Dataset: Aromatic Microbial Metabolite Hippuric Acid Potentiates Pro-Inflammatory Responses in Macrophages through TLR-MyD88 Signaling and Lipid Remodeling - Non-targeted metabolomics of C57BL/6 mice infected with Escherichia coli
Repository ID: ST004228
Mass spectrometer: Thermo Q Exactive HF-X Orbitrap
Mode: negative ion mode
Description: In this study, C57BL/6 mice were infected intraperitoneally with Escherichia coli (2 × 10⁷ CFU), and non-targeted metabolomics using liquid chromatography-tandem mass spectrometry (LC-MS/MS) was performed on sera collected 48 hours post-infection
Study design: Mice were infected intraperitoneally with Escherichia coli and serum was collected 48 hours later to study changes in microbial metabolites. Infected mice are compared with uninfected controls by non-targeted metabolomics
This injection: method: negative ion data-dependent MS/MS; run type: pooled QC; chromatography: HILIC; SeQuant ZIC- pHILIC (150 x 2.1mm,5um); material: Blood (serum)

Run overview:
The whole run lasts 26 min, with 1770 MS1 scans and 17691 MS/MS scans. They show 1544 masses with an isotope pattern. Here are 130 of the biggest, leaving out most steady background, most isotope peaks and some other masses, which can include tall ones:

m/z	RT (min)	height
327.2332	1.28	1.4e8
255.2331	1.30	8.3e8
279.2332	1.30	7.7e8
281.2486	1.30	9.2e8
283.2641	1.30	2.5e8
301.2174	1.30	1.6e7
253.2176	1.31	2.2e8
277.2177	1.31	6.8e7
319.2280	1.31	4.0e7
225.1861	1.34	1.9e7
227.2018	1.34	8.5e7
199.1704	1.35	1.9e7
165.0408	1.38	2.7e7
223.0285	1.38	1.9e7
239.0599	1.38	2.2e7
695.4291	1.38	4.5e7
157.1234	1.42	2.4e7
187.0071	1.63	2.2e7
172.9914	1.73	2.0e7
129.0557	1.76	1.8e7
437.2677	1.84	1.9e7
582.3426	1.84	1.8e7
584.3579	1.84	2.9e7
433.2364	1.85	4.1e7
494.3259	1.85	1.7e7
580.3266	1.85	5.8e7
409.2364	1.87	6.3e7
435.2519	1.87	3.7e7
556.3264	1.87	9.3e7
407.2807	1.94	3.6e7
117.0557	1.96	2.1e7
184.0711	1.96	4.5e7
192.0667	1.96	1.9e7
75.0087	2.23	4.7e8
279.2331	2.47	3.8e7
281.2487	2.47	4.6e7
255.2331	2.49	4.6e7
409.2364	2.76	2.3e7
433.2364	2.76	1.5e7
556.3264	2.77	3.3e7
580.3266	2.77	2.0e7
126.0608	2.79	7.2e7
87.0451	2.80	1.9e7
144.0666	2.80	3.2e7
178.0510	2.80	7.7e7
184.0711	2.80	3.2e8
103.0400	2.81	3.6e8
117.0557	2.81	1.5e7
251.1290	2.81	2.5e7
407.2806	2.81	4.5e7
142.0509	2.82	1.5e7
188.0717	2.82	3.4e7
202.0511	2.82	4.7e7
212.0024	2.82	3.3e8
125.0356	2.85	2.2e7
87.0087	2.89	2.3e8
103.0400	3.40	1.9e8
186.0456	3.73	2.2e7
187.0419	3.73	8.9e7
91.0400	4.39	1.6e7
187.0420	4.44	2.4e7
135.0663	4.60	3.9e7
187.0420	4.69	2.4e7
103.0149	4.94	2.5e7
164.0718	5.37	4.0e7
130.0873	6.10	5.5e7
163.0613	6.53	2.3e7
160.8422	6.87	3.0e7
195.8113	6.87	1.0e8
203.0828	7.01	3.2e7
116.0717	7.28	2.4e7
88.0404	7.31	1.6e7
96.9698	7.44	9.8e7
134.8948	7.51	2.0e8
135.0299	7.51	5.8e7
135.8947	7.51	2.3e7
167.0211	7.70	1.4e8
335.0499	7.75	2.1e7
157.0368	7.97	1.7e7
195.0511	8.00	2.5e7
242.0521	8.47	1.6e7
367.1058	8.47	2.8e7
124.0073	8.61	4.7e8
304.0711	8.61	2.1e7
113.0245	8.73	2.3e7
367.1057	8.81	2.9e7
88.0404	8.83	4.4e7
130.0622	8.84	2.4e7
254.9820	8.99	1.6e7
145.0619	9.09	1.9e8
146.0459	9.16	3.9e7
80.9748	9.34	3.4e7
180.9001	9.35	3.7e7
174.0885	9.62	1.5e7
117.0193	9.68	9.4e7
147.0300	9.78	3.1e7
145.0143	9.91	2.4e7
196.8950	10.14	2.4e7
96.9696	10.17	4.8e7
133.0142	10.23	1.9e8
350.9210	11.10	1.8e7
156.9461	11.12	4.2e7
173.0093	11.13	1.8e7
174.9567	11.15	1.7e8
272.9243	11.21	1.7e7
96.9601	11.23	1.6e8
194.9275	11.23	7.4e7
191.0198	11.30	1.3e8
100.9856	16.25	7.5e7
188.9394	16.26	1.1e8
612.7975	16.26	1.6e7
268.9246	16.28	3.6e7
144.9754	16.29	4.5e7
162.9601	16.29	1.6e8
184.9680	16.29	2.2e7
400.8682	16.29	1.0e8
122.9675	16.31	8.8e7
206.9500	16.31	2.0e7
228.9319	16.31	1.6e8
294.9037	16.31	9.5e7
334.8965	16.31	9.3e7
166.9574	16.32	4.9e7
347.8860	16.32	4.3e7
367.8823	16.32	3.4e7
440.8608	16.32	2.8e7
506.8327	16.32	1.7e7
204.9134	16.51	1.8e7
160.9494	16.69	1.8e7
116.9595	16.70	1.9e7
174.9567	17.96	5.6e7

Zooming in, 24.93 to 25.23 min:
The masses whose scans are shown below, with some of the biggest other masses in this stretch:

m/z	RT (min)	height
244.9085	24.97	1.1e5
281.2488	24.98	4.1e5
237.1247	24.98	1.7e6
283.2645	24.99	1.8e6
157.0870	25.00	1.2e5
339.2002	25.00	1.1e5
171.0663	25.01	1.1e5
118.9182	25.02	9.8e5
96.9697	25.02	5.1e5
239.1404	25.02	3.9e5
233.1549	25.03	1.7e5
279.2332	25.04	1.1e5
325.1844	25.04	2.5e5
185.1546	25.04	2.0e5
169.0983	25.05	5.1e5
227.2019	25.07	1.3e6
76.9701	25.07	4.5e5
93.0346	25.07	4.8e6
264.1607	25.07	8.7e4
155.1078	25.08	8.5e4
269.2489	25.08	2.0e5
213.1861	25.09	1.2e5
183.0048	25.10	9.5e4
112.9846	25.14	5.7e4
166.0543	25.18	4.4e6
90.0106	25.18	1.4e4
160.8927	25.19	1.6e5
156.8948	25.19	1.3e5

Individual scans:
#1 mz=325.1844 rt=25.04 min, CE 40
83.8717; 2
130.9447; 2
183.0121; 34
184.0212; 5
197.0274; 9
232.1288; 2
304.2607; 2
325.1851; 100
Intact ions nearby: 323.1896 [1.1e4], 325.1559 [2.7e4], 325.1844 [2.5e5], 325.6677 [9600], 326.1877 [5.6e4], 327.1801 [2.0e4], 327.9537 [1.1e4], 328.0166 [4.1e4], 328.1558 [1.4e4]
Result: Tentatively 4-dodecan-6-ylbenzenesulfonic acid, CCCCCCC(CCCCC)c1ccc(S(=O)(=O)O)cc1 or a related isomer (C18H30O3S, [M-H]-). (p = 0.52). Likely class: Benzene and substituted derivatives.
Peak formulas, by exact mass:
- 325.1851: precursor
- 197.0274: C9H9O3S-
- 183.0121: C8H7O3S-

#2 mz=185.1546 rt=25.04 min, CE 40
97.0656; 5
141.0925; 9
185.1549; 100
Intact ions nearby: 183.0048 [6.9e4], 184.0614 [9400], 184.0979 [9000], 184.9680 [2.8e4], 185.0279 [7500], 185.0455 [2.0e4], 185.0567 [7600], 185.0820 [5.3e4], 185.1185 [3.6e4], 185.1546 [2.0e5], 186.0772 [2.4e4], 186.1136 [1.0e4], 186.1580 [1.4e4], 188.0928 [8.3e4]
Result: The ion is C11H21O2-. A better scan would help confirm this. (p = 0.96).
Peak formulas, by exact mass:
- 185.1549: precursor
- 141.0925: C8H13O2-
- 97.0656: C6H9O-

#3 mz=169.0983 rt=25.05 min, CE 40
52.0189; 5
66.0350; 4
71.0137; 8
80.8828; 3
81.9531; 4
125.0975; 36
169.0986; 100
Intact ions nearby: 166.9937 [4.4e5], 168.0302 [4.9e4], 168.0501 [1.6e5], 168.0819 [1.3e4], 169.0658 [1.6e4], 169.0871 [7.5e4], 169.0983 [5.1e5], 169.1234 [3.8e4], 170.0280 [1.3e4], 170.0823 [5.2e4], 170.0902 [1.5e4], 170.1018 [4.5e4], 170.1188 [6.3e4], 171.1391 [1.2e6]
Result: The ion is C8H13N2O2-.

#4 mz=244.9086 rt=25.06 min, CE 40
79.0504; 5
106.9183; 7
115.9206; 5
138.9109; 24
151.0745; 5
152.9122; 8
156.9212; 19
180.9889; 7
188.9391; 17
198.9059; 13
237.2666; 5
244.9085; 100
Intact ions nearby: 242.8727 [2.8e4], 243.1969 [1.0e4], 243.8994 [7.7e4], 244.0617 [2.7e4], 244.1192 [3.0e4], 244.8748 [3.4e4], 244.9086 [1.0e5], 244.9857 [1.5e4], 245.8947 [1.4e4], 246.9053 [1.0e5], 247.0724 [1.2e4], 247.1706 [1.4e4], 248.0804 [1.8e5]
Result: Likely inorganic or metal-containing ion. (p = 0.80)

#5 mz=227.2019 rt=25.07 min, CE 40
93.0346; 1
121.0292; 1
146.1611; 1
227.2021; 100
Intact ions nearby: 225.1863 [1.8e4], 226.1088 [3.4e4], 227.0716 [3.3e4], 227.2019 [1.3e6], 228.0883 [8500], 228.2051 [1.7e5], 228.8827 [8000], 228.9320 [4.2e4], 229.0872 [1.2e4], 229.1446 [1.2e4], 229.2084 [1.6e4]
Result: Tentative composition C14H27O2-.

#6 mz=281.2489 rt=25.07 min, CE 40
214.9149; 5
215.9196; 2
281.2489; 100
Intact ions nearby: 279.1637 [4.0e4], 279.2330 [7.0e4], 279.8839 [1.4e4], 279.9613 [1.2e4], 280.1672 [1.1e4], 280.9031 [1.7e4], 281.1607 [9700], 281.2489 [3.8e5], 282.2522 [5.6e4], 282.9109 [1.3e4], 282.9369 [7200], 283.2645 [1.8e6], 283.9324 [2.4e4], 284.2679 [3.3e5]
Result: Tentative composition C18H33O2-. A better scan would help confirm this.

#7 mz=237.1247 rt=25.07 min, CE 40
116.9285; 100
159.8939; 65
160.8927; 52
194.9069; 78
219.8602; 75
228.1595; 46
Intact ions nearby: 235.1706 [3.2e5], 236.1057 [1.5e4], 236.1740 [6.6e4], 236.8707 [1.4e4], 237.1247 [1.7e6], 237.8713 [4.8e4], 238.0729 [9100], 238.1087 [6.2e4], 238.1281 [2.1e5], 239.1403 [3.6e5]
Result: The ion is C12H17N2O3-. A better scan would help confirm this. Much of the strong signal is not assigned to this ion.

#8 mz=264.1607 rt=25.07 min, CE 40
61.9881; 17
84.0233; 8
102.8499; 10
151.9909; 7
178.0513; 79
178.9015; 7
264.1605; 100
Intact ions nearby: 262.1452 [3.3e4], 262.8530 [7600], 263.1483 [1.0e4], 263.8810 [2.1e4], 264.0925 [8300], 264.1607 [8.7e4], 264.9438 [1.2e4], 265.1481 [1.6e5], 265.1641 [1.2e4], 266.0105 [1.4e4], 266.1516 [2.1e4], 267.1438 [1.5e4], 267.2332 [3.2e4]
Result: Tentative composition C15H22NO3-. (p = 0.68).
Peak formulas, by exact mass:
- 264.1605: precursor
- 178.0513: C9H8NO3-

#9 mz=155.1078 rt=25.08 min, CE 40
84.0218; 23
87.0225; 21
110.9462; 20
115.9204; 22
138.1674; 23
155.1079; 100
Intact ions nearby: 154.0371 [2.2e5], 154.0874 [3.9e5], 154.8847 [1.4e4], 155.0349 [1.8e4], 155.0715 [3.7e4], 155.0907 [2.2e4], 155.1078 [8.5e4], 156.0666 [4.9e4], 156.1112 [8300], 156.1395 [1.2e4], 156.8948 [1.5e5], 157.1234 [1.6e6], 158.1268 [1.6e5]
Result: C9H15O2-; most likely C9H16O2 as [M-H]-. No structure assigned. The spectrum may be mixed.

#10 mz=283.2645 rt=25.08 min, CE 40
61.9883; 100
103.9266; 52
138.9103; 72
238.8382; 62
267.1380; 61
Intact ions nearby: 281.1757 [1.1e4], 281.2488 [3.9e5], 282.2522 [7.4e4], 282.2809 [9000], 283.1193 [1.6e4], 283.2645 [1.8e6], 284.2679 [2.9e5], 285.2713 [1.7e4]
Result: Tentative composition C18H35O2-. Much of the strong signal is not assigned to this ion.

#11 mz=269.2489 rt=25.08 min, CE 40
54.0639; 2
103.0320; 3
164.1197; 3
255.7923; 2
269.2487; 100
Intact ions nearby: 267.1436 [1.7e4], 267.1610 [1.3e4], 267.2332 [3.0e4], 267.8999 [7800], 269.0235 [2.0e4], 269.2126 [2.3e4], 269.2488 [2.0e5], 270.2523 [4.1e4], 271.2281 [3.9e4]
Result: Tentative composition C17H33O2-.

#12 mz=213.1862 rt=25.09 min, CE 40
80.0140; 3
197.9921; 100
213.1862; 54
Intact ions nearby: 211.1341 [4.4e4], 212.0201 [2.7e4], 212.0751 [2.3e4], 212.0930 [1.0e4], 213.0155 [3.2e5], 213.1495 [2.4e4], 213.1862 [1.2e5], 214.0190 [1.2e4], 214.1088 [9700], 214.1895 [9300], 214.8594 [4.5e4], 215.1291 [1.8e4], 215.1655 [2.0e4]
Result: Tentative composition C13H25O2-. A better scan would help confirm this. The spectrum may be mixed.

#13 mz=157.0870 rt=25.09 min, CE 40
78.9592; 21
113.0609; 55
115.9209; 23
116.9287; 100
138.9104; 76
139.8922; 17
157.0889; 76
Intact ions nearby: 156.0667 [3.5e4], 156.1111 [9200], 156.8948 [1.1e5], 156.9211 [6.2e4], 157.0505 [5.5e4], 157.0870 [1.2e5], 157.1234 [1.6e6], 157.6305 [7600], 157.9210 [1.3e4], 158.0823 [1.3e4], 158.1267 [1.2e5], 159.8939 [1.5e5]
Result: C8H13O3-; most likely C8H14O3 as [M-H]-. No structure assigned. The spectrum may be mixed.

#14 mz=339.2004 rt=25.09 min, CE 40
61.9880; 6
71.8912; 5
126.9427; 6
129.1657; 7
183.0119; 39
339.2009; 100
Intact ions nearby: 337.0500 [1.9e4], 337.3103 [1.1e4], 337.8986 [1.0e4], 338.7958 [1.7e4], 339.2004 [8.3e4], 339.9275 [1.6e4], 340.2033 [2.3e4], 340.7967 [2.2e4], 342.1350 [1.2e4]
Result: Formula candidates: C19H31O3S-, score 0.27. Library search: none.

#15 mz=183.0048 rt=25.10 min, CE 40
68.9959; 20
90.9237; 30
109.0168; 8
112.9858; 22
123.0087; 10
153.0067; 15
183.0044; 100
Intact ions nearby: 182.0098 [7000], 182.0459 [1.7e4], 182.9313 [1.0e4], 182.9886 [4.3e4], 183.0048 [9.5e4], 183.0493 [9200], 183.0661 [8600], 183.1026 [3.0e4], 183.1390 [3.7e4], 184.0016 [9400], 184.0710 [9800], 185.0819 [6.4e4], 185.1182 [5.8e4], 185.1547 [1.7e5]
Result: The ion is C6H3N2O5-. The spectrum may be mixed.

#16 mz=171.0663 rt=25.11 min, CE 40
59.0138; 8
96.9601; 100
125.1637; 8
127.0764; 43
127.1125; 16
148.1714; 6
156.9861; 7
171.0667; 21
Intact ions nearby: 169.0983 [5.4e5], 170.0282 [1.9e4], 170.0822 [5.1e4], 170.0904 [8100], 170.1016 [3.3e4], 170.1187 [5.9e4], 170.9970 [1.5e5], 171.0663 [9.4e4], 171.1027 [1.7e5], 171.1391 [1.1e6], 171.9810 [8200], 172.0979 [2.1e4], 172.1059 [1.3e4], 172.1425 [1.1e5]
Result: The ion is C8H11O4-. The spectrum may be mixed.

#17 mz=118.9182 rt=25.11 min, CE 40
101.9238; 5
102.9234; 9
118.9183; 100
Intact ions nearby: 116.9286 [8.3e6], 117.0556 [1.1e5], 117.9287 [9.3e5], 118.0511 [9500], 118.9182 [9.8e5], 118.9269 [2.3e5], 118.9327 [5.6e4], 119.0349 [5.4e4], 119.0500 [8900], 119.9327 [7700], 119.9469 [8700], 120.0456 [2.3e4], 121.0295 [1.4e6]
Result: Likely inorganic or metal-containing ion. A better scan would help confirm this. (p = 0.78)

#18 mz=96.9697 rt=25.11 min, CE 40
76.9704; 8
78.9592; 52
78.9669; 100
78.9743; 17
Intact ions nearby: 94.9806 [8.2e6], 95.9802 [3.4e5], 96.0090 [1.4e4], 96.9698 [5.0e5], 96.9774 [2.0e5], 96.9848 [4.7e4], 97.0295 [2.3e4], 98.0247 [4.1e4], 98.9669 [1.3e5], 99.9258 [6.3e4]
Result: Likely inorganic or metal-containing ion. (p = 0.80)

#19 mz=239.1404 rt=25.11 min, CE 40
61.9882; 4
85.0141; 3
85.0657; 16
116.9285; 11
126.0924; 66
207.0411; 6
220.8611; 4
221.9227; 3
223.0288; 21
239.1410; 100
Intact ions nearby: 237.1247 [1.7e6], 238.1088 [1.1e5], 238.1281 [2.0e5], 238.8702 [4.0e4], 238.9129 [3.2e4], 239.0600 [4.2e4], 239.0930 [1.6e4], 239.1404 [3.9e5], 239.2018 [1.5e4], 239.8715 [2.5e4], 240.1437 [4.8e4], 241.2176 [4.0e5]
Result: Tentative composition C12H19N2O3-. (p = 0.62).
Peak formulas, by exact mass:
- 239.1410: precursor
- 126.0924: C7H12NO-
- 85.0657: C5H9O-

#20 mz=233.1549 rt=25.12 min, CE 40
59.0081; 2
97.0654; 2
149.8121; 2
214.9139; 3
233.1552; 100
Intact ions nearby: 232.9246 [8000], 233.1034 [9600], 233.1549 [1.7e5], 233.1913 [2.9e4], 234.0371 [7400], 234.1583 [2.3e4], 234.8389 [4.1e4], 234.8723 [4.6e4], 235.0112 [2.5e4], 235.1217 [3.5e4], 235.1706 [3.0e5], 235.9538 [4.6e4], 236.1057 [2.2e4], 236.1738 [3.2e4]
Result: The ion is C15H21O2-.

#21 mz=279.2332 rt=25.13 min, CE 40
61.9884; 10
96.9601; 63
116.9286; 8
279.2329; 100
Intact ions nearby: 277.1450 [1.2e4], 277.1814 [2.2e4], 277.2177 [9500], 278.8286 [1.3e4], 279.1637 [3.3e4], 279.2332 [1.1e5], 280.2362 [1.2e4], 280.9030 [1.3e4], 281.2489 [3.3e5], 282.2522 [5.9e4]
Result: Tentative composition C18H31O2-.

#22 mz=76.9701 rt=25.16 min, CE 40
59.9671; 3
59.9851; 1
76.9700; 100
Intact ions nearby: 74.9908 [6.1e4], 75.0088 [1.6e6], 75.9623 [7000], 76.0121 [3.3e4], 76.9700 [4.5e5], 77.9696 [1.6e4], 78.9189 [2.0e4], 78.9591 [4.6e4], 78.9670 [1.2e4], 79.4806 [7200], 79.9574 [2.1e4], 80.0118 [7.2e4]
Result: Likely inorganic or metal-containing ion. A better scan would help confirm this. (p = 0.78)

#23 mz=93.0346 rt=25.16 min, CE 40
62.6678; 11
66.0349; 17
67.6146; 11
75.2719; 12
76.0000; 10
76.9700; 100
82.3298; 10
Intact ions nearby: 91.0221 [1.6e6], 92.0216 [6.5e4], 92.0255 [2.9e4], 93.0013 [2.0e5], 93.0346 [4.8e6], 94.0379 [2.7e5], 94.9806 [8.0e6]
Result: Tentative composition C6H5O-. Much of the strong signal is not assigned to this ion.

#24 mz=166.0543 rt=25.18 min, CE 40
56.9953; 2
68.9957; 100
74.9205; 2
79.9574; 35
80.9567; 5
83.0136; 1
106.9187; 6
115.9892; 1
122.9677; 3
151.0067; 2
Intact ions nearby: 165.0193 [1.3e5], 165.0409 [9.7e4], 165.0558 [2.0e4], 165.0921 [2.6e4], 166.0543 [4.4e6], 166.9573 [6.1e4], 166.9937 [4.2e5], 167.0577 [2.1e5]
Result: Tentative composition C5H12NO3S-. A better scan would help confirm this. Much of the strong signal is not assigned to this ion.

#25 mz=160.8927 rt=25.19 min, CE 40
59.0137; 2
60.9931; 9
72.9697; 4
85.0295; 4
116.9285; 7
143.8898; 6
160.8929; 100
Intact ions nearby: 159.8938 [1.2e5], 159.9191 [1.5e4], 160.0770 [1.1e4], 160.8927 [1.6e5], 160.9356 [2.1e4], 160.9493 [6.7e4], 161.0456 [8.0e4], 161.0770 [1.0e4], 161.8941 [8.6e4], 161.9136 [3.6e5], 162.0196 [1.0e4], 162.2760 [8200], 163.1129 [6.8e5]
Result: Likely inorganic or metal-containing ion. A better scan would help confirm this. (p = 0.78) The spectrum may be mixed.

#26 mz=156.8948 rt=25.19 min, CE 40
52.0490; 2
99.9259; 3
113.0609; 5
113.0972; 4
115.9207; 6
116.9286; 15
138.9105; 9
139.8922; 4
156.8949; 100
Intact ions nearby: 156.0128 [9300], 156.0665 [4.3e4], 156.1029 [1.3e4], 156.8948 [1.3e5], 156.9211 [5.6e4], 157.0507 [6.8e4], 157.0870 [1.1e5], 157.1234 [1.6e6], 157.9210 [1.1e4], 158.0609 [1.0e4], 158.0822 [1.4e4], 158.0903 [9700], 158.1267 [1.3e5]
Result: Likely inorganic or metal-containing ion. (p = 0.80) The spectrum may be mixed.

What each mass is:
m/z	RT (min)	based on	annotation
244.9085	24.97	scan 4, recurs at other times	probably an inorganic or metal-containing ion (perhaps background, or a peak's tail)
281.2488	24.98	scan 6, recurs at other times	tentatively C18H33O2- (perhaps background, or a peak's tail)
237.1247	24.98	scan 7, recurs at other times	probably C12H17N2O3- (the spectrum may be mixed) (perhaps background, or a peak's tail)
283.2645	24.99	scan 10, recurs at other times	tentatively C18H35O2- (the spectrum may be mixed) (perhaps background, or a peak's tail)
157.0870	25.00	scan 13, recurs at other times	probably C8H14O3 [M-H]- (the spectrum may be mixed) (perhaps background, or a peak's tail)
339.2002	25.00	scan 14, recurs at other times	no label (perhaps background, or a peak's tail)
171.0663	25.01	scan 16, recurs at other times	probably C8H11O4- (the spectrum may be mixed) (perhaps background, or a peak's tail)
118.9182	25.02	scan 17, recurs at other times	probably an inorganic or metal-containing ion (perhaps background, or a peak's tail)
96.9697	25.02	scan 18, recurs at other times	probably an inorganic or metal-containing ion (perhaps background, or a peak's tail)
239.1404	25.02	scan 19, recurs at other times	tentatively C12H19N2O3- (perhaps background, or a peak's tail)
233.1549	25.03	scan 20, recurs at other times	probably C15H21O2- (perhaps background, or a peak's tail)
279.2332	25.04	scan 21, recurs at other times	tentatively C18H31O2- (perhaps background, or a peak's tail)
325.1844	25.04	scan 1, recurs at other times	tentatively 4-dodecan-6-ylbenzenesulfonic acid or an isomer, C18H30O3S [M-H]-, usually a lab contaminant (perhaps background, or a peak's tail)
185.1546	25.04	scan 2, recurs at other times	probably C11H21O2- (perhaps background, or a peak's tail)
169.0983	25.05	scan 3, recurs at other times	probably C8H13N2O2- (perhaps background, or a peak's tail)
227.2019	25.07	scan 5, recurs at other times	tentatively C14H27O2- (perhaps background, or a peak's tail)
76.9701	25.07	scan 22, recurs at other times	probably an inorganic or metal-containing ion (perhaps background, or a peak's tail)
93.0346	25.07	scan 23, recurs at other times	tentatively C6H5O- (the spectrum may be mixed) (perhaps background, or a peak's tail)
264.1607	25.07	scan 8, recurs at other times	tentatively C15H22NO3- (perhaps background, or a peak's tail)
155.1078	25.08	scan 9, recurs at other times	probably C9H16O2 [M-H]- (the spectrum may be mixed) (perhaps background, or a peak's tail)
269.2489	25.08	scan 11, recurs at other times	tentatively C17H33O2- (perhaps background, or a peak's tail)
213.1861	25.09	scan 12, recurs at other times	tentatively C13H25O2- (the spectrum may be mixed) (perhaps background, or a peak's tail)
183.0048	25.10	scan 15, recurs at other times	probably C6H3N2O5- (the spectrum may be mixed) (perhaps background, or a peak's tail)
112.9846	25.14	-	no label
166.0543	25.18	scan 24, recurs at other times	tentatively C5H12NO3S- (the spectrum may be mixed) (perhaps background, or a peak's tail)
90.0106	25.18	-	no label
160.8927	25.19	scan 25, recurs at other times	probably an inorganic or metal-containing ion (perhaps background, or a peak's tail)
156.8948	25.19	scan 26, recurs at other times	probably an inorganic or metal-containing ion (perhaps background, or a peak's tail)